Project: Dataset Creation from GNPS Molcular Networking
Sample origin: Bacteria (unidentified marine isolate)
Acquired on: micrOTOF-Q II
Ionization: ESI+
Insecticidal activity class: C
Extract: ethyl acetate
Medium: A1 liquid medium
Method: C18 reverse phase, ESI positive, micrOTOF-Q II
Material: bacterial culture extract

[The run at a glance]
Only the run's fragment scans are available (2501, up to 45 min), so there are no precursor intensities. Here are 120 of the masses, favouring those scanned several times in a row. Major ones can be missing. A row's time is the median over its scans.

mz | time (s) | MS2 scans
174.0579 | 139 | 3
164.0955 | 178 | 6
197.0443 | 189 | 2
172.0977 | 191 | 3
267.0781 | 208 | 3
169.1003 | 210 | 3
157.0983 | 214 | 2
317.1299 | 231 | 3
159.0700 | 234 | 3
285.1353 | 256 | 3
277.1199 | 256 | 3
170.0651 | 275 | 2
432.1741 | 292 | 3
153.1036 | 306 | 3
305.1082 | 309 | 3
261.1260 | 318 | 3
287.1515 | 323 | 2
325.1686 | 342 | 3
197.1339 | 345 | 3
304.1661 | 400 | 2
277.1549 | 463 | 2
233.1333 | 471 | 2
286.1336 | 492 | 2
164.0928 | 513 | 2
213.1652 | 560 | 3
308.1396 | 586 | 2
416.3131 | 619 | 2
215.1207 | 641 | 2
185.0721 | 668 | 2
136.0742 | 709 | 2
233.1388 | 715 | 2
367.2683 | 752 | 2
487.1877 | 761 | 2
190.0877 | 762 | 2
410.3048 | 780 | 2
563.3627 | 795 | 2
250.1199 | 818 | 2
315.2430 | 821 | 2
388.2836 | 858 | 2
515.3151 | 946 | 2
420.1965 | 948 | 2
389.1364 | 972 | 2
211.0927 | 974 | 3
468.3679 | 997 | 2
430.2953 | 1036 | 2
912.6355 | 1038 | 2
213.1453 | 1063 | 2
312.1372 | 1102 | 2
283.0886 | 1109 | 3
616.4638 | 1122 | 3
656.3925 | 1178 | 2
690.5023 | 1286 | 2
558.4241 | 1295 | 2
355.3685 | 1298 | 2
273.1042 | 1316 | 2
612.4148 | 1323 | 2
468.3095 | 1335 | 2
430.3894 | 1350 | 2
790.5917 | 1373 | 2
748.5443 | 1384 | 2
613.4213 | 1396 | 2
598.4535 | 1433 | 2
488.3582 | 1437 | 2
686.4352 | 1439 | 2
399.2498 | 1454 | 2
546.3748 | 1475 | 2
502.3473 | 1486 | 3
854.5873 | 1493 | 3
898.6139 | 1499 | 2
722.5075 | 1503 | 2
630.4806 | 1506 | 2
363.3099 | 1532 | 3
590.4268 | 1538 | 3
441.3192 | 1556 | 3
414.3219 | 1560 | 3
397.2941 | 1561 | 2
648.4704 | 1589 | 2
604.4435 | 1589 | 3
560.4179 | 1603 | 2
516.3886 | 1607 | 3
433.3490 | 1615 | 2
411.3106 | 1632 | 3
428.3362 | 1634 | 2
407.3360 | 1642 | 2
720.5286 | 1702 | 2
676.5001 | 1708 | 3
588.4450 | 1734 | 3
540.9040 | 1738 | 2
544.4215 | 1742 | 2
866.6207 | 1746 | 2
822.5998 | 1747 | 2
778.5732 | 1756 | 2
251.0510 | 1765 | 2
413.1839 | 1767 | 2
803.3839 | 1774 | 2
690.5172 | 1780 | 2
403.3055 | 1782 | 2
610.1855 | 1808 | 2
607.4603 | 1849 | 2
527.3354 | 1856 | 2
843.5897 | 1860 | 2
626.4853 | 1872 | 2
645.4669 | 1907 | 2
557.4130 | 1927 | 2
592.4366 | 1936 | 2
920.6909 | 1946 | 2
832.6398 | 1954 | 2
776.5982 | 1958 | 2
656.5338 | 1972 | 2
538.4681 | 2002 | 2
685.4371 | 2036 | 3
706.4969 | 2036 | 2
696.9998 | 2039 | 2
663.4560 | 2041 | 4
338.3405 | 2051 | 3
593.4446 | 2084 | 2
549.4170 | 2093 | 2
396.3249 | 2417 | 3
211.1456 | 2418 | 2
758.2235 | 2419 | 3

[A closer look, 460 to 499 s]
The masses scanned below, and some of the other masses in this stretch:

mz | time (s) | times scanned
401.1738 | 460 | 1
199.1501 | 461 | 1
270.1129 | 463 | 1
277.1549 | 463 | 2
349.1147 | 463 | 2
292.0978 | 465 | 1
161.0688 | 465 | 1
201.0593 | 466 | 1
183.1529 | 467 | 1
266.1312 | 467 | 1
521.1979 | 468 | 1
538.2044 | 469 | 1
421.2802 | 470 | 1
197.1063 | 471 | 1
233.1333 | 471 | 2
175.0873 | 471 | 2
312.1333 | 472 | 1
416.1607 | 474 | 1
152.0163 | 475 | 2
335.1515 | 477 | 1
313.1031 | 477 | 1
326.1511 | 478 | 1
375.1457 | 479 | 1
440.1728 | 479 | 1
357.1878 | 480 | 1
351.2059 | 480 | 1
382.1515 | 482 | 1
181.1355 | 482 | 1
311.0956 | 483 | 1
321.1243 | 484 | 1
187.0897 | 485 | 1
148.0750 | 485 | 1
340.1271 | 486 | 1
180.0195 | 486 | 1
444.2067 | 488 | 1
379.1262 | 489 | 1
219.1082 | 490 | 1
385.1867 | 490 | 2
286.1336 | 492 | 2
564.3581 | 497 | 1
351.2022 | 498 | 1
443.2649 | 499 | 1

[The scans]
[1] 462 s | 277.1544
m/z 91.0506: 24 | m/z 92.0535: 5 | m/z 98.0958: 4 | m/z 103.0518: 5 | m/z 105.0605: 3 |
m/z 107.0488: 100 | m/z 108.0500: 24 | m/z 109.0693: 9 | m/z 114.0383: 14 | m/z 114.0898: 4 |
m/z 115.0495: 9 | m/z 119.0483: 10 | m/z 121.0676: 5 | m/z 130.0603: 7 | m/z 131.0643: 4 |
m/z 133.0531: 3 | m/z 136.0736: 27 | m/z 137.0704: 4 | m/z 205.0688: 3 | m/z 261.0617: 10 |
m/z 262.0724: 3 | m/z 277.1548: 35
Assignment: Likely Cyclo(Tyr-Leu), CC(C)CC1NC(=O)C(Cc2ccc(O)cc2)NC1=O or a close isomer (C15H20N2O3, [M+H]+).
Annotated peaks:
- 91.0506 C2H7N2O2+
- 107.0488 C7H7O+
- 114.0898 C6H12NO+
- 115.0495 C4H7N2O2+
- 119.0483 C8H7O+
- 136.0736 C8H10NO+
- 137.0704 C7H9N2O+
- 277.1548 precursor
Possible structures for C15H20N2O3 [M+H]+ (probability):
- Cyclo(Tyr-Leu), CC(C)CC1NC(=O)C(Cc2ccc(O)cc2)NC1=O 0.42
- CCC(C)C1NC(=O)C(Cc2ccc(O)cc2)NC1=O 0.14
- something else 0.44

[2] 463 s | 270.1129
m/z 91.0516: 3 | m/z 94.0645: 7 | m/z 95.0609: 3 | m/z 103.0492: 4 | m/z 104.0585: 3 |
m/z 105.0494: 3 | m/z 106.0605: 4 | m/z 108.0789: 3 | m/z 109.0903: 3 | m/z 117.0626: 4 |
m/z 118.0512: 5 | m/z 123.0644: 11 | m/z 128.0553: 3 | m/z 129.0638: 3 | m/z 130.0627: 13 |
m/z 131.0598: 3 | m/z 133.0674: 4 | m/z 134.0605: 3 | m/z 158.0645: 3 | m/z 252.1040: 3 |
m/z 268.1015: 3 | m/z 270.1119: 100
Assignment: Ion formula probably C16H16NO3+.

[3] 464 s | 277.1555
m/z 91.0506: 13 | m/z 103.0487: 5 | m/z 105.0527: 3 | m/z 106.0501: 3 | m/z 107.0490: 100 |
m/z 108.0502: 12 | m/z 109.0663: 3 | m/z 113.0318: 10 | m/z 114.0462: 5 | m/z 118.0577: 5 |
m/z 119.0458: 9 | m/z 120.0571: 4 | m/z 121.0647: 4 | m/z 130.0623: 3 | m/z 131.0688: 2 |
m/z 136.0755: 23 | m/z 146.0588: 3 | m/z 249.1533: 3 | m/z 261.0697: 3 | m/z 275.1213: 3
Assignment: Likely Cyclo(Tyr-Leu), CC(C)CC1NC(=O)C(Cc2ccc(O)cc2)NC1=O or a close isomer (C15H20N2O3, [M+H]+).
Annotated peaks:
- 91.0506 C2H7N2O2+
- 103.0487 C3H7N2O2+
- 107.0490 C7H7O+
- 119.0458 C3H7N2O3+
- 121.0647 C8H9O+
- 136.0755 C8H10NO+
Possible structures for C15H20N2O3 [M+H]+ (probability):
- Cyclo(Tyr-Leu), CC(C)CC1NC(=O)C(Cc2ccc(O)cc2)NC1=O 0.38
- CCC(C)C1NC(=O)C(Cc2ccc(O)cc2)NC1=O 0.14
- something else 0.48

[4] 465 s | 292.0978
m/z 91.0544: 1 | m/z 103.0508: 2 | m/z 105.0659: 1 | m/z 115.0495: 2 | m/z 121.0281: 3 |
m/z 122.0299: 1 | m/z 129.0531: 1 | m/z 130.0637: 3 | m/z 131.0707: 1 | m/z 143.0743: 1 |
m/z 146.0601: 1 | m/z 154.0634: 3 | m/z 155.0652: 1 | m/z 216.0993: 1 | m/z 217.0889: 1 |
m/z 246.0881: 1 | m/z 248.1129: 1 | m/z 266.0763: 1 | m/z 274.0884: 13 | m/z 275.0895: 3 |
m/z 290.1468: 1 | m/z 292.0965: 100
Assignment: C18H14NO3+; most likely C18H13NO3 as [M+H]+. No structure assigned.

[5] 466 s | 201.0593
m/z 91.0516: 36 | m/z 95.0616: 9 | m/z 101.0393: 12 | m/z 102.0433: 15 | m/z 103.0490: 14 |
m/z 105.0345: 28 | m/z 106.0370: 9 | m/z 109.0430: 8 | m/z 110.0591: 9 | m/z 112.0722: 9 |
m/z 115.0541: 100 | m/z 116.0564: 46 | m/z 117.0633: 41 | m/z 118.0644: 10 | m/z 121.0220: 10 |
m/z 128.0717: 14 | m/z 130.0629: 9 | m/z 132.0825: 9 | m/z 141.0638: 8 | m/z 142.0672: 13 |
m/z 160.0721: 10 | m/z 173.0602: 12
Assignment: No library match. No confident formula. Fragments with one fitting formula: 128.0717 C6H10NO2+.

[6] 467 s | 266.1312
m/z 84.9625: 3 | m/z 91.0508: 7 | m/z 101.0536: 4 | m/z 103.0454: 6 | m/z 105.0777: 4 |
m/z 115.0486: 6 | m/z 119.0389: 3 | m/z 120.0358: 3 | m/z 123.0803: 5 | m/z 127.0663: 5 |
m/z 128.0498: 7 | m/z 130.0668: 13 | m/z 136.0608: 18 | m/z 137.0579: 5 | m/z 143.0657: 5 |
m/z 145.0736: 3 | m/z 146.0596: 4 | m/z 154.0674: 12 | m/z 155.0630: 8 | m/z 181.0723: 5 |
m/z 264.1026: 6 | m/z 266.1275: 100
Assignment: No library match. Tentative formulas, best first: C13H17FN3O2+ 0.26.

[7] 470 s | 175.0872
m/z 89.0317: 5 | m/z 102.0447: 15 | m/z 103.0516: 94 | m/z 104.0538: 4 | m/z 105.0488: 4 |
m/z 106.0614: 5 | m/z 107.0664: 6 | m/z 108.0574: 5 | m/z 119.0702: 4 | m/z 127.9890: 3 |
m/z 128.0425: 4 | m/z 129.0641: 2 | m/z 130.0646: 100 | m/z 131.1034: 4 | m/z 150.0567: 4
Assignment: C10H11N2O+; most likely C10H10N2O as [M+H]+. No structure assigned. This scan alone may not settle the call.
Annotated peaks:
- 130.0646 C9H8N+ loss of CH3NO
Possible structures for C10H10N2O [M+H]+ (probability):
- indole-3-acetamide, NC(=O)Cc1c[nH]c2ccccc12 0.27
- (NE)-N-[2-(1H-indol-3-yl)ethylidene]hydroxylamine, ON=CCc1c[nH]c2ccccc12 0.04
- something else 0.69

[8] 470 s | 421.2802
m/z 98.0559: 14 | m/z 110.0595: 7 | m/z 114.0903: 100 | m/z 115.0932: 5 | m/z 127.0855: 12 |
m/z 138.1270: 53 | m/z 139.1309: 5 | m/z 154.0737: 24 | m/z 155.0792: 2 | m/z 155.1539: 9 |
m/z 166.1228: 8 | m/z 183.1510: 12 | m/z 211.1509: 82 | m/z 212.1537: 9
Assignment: Ion formula probably C22H37N4O4+.
Annotated peaks:
- 110.0595 C6H8NO+
- 114.0903 C6H12NO+
- 127.0855 C6H11N2O+
- 138.1270 C9H16N+
- 155.1539 C9H19N2+
- 166.1228 C10H16NO+

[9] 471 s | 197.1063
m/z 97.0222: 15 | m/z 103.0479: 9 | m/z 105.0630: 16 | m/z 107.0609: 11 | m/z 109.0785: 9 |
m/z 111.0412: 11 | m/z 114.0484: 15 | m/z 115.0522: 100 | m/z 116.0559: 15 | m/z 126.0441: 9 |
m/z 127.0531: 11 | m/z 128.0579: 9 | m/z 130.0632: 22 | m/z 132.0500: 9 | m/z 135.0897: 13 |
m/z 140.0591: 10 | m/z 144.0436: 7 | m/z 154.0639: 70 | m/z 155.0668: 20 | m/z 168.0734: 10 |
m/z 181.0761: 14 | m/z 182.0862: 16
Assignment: Ion formula probably C13H13N2+.
Annotated peaks:
- 107.0609 C6H7N2+ loss of C7H6
- 115.0522 C9H7+ loss of C4H6N2
- 127.0531 C10H7+ loss of C3H6N2
- 130.0632 C9H8N+ loss of C4H5N
- 154.0639 C11H8N+ loss of C2H5N
- 181.0761 C12H9N2+ loss of CH4

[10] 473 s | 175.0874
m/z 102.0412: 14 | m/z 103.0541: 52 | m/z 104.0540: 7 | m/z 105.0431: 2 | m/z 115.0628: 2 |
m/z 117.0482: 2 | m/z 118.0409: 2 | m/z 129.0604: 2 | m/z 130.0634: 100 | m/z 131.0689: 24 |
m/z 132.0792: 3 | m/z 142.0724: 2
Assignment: C10H11N2O+; most likely C10H10N2O as [M+H]+. No structure assigned.
Annotated peaks:
- 103.0541 C8H7+ loss of C2H4N2O
- 130.0634 C9H8N+ loss of CH3NO
Possible structures for C10H10N2O [M+H]+ (probability):
- indole-3-acetamide, NC(=O)Cc1c[nH]c2ccccc12 0.32
- N-(1H-indol-3-ylmethyl)formamide, O=CNCc1c[nH]c2ccccc12 0.07
- something else 0.61

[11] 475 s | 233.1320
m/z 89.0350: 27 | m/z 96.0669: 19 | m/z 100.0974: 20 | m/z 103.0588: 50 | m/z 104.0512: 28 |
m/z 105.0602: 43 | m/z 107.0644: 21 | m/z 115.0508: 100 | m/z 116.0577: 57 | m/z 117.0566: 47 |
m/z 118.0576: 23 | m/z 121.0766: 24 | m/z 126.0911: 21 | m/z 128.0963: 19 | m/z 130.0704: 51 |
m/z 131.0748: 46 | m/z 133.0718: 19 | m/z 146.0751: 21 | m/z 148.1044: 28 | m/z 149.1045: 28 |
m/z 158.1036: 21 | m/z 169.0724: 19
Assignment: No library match. No confident formula.

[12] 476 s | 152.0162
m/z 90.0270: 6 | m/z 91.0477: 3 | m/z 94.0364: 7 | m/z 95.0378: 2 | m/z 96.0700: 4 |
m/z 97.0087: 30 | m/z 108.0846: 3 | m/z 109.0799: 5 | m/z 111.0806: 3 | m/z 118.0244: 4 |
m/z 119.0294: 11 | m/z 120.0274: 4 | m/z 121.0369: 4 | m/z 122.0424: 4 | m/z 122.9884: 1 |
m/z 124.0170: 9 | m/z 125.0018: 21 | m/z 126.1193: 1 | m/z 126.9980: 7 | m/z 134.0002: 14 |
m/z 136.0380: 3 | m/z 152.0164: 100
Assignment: The ion is C7H6NOS+.

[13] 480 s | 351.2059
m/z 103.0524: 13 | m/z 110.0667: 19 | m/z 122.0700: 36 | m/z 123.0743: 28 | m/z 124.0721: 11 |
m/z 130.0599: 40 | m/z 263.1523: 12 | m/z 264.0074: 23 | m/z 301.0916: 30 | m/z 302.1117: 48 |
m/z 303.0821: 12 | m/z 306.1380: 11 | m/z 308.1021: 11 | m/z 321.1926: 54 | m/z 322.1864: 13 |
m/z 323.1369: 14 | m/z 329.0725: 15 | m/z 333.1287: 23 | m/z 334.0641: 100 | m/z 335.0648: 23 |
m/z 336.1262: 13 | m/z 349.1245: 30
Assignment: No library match. No confident formula. Mass differences fit CH2O to 321.1926.

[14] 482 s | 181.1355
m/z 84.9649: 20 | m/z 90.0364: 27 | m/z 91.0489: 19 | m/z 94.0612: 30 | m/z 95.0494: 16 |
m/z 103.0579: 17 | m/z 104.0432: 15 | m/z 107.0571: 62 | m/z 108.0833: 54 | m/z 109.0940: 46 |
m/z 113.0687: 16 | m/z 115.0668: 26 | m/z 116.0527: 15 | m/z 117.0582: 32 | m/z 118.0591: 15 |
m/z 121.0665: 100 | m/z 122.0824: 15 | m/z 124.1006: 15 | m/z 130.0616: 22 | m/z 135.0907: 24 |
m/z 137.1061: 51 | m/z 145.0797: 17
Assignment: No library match. No confident formula.

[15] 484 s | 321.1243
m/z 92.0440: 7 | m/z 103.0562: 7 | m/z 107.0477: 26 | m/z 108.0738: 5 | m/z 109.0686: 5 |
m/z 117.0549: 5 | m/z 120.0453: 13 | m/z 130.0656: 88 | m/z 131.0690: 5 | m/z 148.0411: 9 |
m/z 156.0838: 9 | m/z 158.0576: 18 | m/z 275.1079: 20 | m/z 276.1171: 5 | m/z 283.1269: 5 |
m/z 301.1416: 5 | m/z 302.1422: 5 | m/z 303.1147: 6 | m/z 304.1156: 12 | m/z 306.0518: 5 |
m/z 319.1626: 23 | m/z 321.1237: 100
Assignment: C19H17N2O3+; most likely C19H16N2O3 as [M+H]+. No structure assigned.
Annotated peaks:
- 107.0477 C7H7O+
- 117.0549 C5H9O3+
- 120.0453 C7H6NO+
- 130.0656 C9H8N+
- 158.0576 C10H8NO+
- 303.1147 C19H15N2O2+ loss of H2O
- 321.1237 precursor

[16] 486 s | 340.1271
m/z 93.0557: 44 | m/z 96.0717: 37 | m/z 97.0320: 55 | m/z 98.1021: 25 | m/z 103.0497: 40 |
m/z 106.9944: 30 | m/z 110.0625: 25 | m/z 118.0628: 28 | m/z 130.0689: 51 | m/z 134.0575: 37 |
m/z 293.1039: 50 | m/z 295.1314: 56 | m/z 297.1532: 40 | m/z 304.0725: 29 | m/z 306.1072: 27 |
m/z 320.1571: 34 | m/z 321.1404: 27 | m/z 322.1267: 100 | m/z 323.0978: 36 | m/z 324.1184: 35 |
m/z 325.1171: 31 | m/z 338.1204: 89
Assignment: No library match. No confident formula. Mass differences fit NH3 to 323.0978.

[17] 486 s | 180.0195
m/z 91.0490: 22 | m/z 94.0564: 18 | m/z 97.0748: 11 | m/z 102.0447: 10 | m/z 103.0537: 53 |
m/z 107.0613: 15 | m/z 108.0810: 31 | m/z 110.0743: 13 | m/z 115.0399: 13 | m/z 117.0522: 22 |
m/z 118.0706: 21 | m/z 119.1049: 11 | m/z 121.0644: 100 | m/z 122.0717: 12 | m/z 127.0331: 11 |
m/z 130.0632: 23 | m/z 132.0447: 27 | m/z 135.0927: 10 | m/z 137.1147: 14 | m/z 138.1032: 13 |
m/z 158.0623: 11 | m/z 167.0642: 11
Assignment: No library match. No confident formula.

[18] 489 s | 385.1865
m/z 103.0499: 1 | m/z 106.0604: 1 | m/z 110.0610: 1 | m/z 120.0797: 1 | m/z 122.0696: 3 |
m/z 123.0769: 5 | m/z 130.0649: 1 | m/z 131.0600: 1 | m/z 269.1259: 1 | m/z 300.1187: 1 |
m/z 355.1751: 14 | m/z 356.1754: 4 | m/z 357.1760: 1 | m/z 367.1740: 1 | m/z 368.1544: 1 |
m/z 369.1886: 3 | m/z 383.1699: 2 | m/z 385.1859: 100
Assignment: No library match. Tentative formulas, best first: C20H25N4O4+ 0.59. If right, neutral C20H24N4O4, [M+H]+. Under C20H25N4O4+: fragment formulas: 368.1544 C20H22N3O4+, 367.1740 C20H23N4O3+, 355.1751 C19H23N4O3+, 131.0600 C8H7N2+, 130.0649 C9H8N+, 123.0769 C3H11N2O3+, 122.0696 C6H8N3+, 120.0797 C8H10N+, 110.0610 C6H8NO+, 103.0499 C3H7N2O2+. Mass differences fit CH2O to 355.1751.

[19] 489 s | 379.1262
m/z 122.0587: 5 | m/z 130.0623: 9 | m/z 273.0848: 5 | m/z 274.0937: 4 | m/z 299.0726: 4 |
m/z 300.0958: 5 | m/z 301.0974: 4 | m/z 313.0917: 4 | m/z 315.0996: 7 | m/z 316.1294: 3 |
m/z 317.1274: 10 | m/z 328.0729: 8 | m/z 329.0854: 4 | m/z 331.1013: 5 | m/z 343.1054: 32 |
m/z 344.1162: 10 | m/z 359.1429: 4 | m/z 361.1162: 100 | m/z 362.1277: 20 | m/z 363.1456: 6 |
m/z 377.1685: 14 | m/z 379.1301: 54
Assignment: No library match. Tentative formulas, best first: C18H20FN2O6+ 0.30; C21H19N2O5+ 0.16. Mass differences fit H2O to 361.1162, 2 H2O to 343.1054.

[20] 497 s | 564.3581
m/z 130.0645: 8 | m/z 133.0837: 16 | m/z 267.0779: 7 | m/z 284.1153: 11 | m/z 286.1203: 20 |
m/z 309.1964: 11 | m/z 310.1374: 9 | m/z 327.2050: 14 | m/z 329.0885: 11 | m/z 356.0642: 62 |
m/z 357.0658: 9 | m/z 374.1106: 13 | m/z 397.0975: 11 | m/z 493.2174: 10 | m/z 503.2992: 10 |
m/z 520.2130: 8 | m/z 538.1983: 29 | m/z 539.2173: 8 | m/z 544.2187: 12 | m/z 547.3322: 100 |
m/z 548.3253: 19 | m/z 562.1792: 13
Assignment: Ion formula probably C24H54NO13+. This scan alone may not settle the call.

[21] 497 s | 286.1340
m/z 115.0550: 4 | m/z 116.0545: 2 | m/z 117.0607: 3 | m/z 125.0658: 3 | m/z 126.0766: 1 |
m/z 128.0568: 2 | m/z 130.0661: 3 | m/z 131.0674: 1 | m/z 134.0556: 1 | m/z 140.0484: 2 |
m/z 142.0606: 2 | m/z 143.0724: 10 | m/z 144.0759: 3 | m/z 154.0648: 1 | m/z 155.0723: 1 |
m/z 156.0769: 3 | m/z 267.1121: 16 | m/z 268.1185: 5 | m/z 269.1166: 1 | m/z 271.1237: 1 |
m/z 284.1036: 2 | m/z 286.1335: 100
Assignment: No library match. No confident formula.

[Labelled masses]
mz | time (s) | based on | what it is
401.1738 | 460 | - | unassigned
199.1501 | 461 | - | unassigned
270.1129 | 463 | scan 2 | tentatively C16H16NO3+
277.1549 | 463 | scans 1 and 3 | likely Cyclo(Tyr-Leu) or an isomer, C15H20N2O3 [M+H]+
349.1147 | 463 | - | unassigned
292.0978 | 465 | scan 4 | probably C18H13NO3 [M+H]+
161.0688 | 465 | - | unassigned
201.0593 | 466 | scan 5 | unassigned
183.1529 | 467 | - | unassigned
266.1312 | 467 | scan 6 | unassigned
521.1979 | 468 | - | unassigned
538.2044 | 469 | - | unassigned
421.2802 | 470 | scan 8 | tentatively C22H37N4O4+
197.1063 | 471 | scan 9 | tentatively C13H13N2+
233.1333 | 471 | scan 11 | unassigned
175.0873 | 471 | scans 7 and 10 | probably C10H10N2O [M+H]+
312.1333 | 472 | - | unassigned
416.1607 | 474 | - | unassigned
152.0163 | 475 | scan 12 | probably C7H6NOS+
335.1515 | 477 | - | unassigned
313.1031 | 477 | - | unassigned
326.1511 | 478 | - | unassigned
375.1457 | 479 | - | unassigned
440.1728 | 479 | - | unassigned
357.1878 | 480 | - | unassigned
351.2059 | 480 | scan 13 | unassigned
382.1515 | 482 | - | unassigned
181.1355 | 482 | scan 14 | unassigned
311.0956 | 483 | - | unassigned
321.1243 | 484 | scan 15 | probably C19H16N2O3 [M+H]+
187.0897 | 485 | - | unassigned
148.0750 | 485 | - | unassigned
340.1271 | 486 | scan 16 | unassigned
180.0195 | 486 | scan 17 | unassigned
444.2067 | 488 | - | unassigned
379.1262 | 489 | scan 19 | unassigned
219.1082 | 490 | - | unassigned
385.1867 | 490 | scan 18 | unassigned
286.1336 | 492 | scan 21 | unassigned
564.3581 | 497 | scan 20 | tentatively C24H54NO13+
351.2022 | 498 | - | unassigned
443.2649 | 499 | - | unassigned